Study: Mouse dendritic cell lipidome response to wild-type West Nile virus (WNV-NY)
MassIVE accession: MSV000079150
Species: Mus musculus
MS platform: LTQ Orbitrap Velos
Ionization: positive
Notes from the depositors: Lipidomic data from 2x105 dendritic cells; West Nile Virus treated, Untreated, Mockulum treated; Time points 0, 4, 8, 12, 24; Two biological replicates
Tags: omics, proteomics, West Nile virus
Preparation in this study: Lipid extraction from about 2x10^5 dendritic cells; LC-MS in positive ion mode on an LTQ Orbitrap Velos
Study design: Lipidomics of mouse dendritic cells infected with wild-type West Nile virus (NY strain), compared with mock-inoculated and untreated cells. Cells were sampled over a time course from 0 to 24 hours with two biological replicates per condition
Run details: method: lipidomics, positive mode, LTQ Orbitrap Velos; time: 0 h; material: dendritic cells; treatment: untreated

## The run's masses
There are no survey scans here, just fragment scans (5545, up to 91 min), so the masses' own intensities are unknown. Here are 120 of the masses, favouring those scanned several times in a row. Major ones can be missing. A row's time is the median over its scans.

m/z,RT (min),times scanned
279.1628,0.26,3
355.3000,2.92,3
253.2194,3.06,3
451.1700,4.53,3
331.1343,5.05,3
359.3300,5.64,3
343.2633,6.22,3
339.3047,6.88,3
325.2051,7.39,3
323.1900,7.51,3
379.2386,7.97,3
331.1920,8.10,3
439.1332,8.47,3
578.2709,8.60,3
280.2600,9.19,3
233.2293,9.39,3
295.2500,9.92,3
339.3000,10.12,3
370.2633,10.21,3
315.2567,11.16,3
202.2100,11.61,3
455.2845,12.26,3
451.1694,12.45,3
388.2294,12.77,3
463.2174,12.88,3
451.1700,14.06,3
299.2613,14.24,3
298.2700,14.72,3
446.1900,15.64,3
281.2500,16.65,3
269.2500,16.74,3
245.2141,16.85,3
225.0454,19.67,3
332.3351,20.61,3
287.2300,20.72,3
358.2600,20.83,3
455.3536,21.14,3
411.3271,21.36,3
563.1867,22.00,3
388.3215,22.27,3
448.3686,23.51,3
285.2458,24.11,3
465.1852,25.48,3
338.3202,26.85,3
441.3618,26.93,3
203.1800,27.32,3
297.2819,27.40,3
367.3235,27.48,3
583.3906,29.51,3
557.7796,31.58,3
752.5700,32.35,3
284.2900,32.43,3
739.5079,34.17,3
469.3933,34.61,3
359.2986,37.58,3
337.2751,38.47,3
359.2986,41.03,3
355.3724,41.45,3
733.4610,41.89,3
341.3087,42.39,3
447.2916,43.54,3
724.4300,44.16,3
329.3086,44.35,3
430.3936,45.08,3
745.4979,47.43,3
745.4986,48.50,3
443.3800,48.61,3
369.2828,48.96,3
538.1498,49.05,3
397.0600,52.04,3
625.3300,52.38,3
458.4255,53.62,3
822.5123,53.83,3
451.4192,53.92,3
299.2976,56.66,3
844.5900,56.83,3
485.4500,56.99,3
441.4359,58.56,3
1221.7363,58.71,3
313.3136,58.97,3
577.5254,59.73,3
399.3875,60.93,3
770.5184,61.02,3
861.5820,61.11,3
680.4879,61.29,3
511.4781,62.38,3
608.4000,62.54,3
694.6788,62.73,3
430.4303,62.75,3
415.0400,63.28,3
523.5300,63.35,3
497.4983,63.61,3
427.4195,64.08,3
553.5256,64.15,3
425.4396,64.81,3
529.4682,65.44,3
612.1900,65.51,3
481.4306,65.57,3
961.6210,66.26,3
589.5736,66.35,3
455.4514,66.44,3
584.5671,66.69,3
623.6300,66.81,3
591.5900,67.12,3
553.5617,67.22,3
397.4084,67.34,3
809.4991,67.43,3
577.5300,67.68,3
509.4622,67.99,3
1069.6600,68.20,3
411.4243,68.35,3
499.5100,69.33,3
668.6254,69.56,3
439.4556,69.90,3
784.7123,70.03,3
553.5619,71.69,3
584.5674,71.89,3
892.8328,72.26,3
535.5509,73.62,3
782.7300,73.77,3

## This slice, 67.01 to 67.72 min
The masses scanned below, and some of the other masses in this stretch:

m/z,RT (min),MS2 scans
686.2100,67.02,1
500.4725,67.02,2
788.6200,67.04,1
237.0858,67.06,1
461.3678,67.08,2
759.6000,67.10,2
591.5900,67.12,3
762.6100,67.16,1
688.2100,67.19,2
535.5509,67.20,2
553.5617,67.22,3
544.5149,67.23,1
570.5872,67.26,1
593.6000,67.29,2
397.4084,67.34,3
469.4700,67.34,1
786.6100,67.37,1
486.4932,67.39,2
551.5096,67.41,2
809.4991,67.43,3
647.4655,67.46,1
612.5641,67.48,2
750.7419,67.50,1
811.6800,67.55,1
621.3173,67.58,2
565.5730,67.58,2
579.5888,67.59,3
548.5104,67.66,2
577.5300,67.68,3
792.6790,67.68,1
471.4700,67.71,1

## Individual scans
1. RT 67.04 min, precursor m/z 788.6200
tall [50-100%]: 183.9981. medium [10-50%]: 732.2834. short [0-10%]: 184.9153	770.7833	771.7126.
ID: Likely formula C44H86NO8P ([M+H]+, ion C44H87NO8P+). Confidence 0.75. Likely class: Glycerophospholipids. This scan alone may not settle the call.

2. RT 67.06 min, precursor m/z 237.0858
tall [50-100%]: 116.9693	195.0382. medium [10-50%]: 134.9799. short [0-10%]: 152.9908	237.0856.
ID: Likely calcium adduct ion: CaC8H21O3S+. This scan alone may not settle the call. Confidence 0.84.

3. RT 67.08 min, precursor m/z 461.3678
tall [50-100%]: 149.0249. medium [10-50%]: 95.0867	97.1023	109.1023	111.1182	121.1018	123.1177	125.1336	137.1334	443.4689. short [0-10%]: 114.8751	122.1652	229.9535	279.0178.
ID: Assigned product ions: 149.0249 C8H5O3+, 125.1336 C9H17+, 123.1177 C9H15+, 111.1182 C8H15+, 97.1023 C7H13+, 95.0867 C7H11+. Likely formula C29H48O4 ([M+H]+, ion C29H49O4+). Confidence 0.84. Likely class: Benzene and substituted derivatives.
Structure candidates for C29H48O4 [M+H]+, most likely first: 1-O-decyl 2-O-undecyl benzene-1,2-dicarboxylate, CCCCCCCCCCCOC(=O)c1ccccc1C(=O)OCCCCCCCCCC, p=0.19; 2-henicosoxycarbonylbenzoic acid, CCCCCCCCCCCCCCCCCCCCCOC(=O)c1ccccc1C(=O)O, p=0.07; 1-O-decyl 2-O-(9-methyldecyl) benzene-1,2-dicarboxylate, CCCCCCCCCCOC(=O)c1ccccc1C(=O)OCCCCCCCCC(C)C, p=0.03; not listed, p=0.71

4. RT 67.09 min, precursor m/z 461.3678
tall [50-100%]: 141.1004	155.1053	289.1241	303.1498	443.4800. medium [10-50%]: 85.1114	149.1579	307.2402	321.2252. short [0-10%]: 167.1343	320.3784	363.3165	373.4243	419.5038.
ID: Ion formula C29H49O4+; adduct and structure open. This scan alone may not settle the call. Much of the strong signal is not assigned to this ion.

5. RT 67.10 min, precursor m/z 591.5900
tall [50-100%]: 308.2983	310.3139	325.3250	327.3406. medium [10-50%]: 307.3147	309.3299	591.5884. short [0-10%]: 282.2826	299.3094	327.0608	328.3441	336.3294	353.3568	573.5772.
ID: Peaks explained: 327.3406 C20H43N2O+, 325.3250 C20H41N2O+, 310.3139 C20H40NO+, 308.2983 C20H38NO+. Tentatively N-[2-[[(Z)-octadec-9-enoyl]amino]ethyl]octadecanamide, CCCCCCCCC=CCCCCCCCC(=O)NCCNC(=O)CCCCCCCCCCCCCCCCC or a related isomer (C38H74N2O2, [M+H]+). Confidence 0.63. Likely class: Fatty Acyls.

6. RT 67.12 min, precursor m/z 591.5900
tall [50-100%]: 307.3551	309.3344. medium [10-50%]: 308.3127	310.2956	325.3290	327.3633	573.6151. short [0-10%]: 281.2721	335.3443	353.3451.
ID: Ion formula C38H75N2O2+; adduct and structure open. This scan alone may not settle the call. Much of the strong signal is not assigned to this ion.

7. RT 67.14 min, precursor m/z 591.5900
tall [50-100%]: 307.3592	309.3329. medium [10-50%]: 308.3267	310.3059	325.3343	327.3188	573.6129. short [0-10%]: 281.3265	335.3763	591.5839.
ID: Tentatively N-[2-[[(Z)-octadec-9-enoyl]amino]ethyl]octadecanamide, CCCCCCCCC=CCCCCCCCC(=O)NCCNC(=O)CCCCCCCCCCCCCCCCC or a related isomer (C38H74N2O2, [M+H]+). Confidence 0.58. Likely class: Fatty Acyls. This scan alone may not settle the call.

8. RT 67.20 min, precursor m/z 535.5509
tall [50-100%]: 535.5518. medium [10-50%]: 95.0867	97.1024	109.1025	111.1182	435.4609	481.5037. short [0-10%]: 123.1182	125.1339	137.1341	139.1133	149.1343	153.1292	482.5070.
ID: Reads as inorganic or metal-containing ion. This scan alone may not settle the call. Confidence 0.60.

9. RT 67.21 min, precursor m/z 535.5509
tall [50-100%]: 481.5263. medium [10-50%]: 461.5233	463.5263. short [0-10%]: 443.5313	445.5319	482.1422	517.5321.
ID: Reads as inorganic or metal-containing ion. This scan alone may not settle the call. Confidence 0.69.

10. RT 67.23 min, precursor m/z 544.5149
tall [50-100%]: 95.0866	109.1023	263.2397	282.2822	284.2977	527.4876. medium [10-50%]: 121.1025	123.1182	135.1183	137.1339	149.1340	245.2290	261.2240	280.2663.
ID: Tentative composition C36H66NO2+. Confidence 0.65.

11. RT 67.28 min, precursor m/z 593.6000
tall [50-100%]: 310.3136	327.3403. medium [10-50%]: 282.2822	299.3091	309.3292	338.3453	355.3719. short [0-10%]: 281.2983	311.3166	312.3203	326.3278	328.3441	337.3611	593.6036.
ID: Peaks explained: 338.3453 C22H44NO+, 327.3403 C20H43N2O+, 310.3136 C20H40NO+, 309.3292 C20H41N2+, 299.3091 C18H39N2O+, 282.2822 C18H36NO+. Likely CCCCCCCCCCCCCCCCCC(=O)NCCNC(=O)CCCCCCCCCCCCCCCCC or a close isomer (C38H76N2O2, [M+H]+). Confidence 0.72. Likely class: Fatty Acyls.

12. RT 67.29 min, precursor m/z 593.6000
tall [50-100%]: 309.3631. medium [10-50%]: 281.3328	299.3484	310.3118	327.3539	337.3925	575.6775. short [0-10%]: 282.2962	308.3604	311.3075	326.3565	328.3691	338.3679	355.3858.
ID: Ion formula C38H77N2O2+; adduct and structure open. This scan alone may not settle the call. Much of the strong signal is not assigned to this ion.

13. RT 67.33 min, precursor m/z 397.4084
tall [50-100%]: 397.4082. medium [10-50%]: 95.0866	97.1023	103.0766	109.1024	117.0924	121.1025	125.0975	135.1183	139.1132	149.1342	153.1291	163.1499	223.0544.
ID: Likely formula C26H52O2 ([M+H]+, ion C26H53O2+). Confidence 0.85. Likely class: Fatty Acyls.
Structure candidates for C26H52O2 [M+H]+, most likely first: Methyl pentacosanoate, CCCCCCCCCCCCCCCCCCCCCCCCC(=O)OC, p=0.11; Ethyl tetracosanoate, CCCCCCCCCCCCCCCCCCCCCCCC(=O)OCC, p=0.04; octyl octadecanoate, CCCCCCCCCCCCCCCCCC(=O)OCCCCCCCC, p=0.03; not listed, p=0.82

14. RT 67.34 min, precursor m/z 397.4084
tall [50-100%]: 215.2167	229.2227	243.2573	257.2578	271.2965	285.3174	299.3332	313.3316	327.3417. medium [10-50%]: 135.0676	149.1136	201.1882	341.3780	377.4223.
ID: Tentative composition C26H53O2+. This scan alone may not settle the call. Much of the strong signal is not assigned to this ion.

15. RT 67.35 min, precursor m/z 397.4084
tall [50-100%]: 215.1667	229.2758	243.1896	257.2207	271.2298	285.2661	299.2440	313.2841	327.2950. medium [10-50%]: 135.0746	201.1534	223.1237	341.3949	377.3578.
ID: Tentative composition C26H53O2+. This scan alone may not settle the call. Much of the strong signal is not assigned to this ion.

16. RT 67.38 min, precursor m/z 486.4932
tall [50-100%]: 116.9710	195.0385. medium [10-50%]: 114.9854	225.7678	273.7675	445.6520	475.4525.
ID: Tentative composition C30H64NO3+. This scan alone may not settle the call.

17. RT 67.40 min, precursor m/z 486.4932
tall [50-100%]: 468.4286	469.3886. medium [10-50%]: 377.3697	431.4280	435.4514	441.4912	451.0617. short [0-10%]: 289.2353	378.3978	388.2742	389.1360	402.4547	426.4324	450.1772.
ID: Tentative composition C30H64NO3+. This scan alone may not settle the call.

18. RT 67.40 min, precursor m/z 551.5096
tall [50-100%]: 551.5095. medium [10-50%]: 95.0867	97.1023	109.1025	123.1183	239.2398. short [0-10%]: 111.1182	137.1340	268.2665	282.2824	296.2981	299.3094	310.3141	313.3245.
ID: Ion formula C35H67O4+; adduct and structure open. Confidence 1.00. Likely class: Glycerolipids.

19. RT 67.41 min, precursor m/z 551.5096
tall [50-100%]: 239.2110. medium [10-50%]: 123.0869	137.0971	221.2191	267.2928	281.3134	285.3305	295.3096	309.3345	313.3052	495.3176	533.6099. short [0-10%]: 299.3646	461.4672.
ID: Ion formula C35H67O4+; adduct and structure open. This scan alone may not settle the call.

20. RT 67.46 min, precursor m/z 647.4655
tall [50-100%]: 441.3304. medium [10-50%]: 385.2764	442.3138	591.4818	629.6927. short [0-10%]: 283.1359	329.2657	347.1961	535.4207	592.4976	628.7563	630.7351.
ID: [M+H]+ of C42H63O3P; best candidate, uncertain: Irgafos 168, CC(C)(C)c1ccc(OP(Oc2ccc(C(C)(C)C)cc2C(C)(C)C)Oc2ccc(C(C)(C)C)cc2C(C)(C)C)c(C(C)(C)C)c1. Confidence 0.53. Likely class: Benzene and substituted derivatives. This scan alone may not settle the call.
Structure candidates for C42H63O3P [M+H]+, most likely first: Irgafos 168, CC(C)(C)c1ccc(OP(Oc2ccc(C(C)(C)C)cc2C(C)(C)C)Oc2ccc(C(C)(C)C)cc2C(C)(C)C)c(C(C)(C)C)c1, p=0.53; tris(3,5-ditert-butylphenyl) phosphite, CC(C)(C)c1cc(OP(Oc2cc(C(C)(C)C)cc(C(C)(C)C)c2)Oc2cc(C(C)(C)C)cc(C(C)(C)C)c2)cc(C(C)(C)C)c1, p=0.03; not listed, p=0.44

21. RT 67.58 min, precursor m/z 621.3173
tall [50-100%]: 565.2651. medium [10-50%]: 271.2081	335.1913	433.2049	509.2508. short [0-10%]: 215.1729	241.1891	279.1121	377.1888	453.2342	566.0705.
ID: Ion formula C33H51O7P2+; adduct and structure open. This scan alone may not settle the call.

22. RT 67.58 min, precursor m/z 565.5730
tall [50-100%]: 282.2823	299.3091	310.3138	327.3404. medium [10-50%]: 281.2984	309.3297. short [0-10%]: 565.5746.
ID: Likely N-[2-(hexadecanoylamino)ethyl]octadecanamide, CCCCCCCCCCCCCCCCCC(=O)NCCNC(=O)CCCCCCCCCCCCCCC or a close isomer (C36H72N2O2, [M+H]+). Confidence 0.73. Likely class: Fatty Acyls.

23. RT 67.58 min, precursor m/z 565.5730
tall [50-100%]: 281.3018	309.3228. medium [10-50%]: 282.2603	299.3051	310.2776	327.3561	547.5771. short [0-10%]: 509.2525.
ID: Ion formula C36H73N2O2+; adduct and structure open. This scan alone may not settle the call. Much of the strong signal is not assigned to this ion.

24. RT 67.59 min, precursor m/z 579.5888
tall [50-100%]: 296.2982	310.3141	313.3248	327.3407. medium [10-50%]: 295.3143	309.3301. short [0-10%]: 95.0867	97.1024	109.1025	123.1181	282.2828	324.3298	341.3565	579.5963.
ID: Tentatively N-[2-(heptadecanoylamino)ethyl]octadecanamide, CCCCCCCCCCCCCCCCCC(=O)NCCNC(=O)CCCCCCCCCCCCCCCC or a related isomer (C37H74N2O2, [M+H]+). Confidence 0.66. Likely class: Fatty Acyls.

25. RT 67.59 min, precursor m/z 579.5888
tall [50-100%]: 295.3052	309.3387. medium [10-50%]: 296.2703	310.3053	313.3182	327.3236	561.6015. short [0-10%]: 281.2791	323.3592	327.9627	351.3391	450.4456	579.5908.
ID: Tentative composition C37H75N2O2+. This scan alone may not settle the call.

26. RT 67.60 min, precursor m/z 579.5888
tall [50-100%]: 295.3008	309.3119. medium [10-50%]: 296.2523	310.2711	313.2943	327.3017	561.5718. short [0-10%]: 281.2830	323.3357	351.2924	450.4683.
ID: Tentative composition C37H75N2O2+. This scan alone may not settle the call. Confidence 0.72.
Structure candidates for C37H74N2O2 [M+H]+, most likely first: N-[(octadecanoylamino)methyl]octadecanamide, CCCCCCCCCCCCCCCCCC(=O)NCNC(=O)CCCCCCCCCCCCCCCCC, p=0.12; not listed, p=0.88

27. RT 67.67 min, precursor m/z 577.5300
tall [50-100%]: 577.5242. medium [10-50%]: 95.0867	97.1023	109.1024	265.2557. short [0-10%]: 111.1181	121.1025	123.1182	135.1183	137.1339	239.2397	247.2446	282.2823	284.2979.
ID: Peaks explained: 265.2557 C18H33O+, 239.2397 C16H31O+, 123.1182 C9H15+, 109.1024 C8H13+, 97.1023 C7H13+, 95.0867 C7H11+. Likely formula C37H70O5 ([M+H-H2O]+, ion C37H69O4+). Confidence 0.93. Likely class: Glycerolipids.

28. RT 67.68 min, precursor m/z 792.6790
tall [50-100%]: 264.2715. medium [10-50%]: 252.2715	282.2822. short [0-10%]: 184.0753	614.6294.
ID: Peaks explained: 282.2822 C18H36NO+, 264.2715 C18H34N+, 252.2715 C17H34N+. Probably HexCer 42:2;O2, C48H91NO8, as [M+H-H2O]+. Confidence 0.82.

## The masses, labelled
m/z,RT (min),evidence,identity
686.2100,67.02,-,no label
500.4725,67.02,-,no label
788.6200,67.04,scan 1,probably C44H86NO8P [M+H]+
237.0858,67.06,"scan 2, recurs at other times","probably a calcium adduct ion (perhaps background, or a peak's tail)"
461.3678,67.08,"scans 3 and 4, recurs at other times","probably C29H48O4 [M+H]+ (perhaps background, or a peak's tail)"
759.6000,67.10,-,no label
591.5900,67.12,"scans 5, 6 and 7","tentatively N-[2-[[(Z)-octadec-9-enoyl]amino]ethyl]octadecanamide or an isomer, C38H74N2O2 [M+H]+, usually a lab contaminant"
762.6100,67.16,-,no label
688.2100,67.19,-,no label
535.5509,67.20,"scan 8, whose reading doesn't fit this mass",no label
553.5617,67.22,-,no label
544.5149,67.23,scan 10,tentatively C36H66NO2+
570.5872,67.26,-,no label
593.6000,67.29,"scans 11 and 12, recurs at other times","likely CCCCCCCCCCCCCCCCCC(=O)NCCNC(=O)CCCCCCCCCCCCCCCCC or an isomer, C38H76N2O2 [M+H]+, usually a lab contaminant (perhaps background, or a peak's tail)"
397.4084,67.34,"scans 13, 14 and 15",probably C26H52O2 [M+H]+
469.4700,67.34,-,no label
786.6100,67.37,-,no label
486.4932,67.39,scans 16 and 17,tentatively C30H64NO3+
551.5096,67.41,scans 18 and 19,C35H67O4+
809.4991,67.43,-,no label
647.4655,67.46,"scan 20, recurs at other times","tentatively Irgafos 168, C42H63O3P [M+H]+, usually a lab contaminant (perhaps background, or a peak's tail)"
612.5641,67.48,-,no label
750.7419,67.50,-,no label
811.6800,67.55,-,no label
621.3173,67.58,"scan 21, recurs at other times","probably C33H51O7P2+ (perhaps background, or a peak's tail)"
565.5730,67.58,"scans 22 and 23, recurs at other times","likely N-[2-(hexadecanoylamino)ethyl]octadecanamide or an isomer, C36H72N2O2 [M+H]+, usually a lab contaminant (perhaps background, or a peak's tail)"
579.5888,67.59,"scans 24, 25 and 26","tentatively N-[2-(heptadecanoylamino)ethyl]octadecanamide or an isomer, C37H74N2O2 [M+H]+, usually a lab contaminant"
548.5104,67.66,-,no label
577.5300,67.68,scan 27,probably C37H70O5 [M+H-H2O]+
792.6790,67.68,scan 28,"likely HexCer 42:2;O2, C48H91NO8 [M+H-H2O]+"
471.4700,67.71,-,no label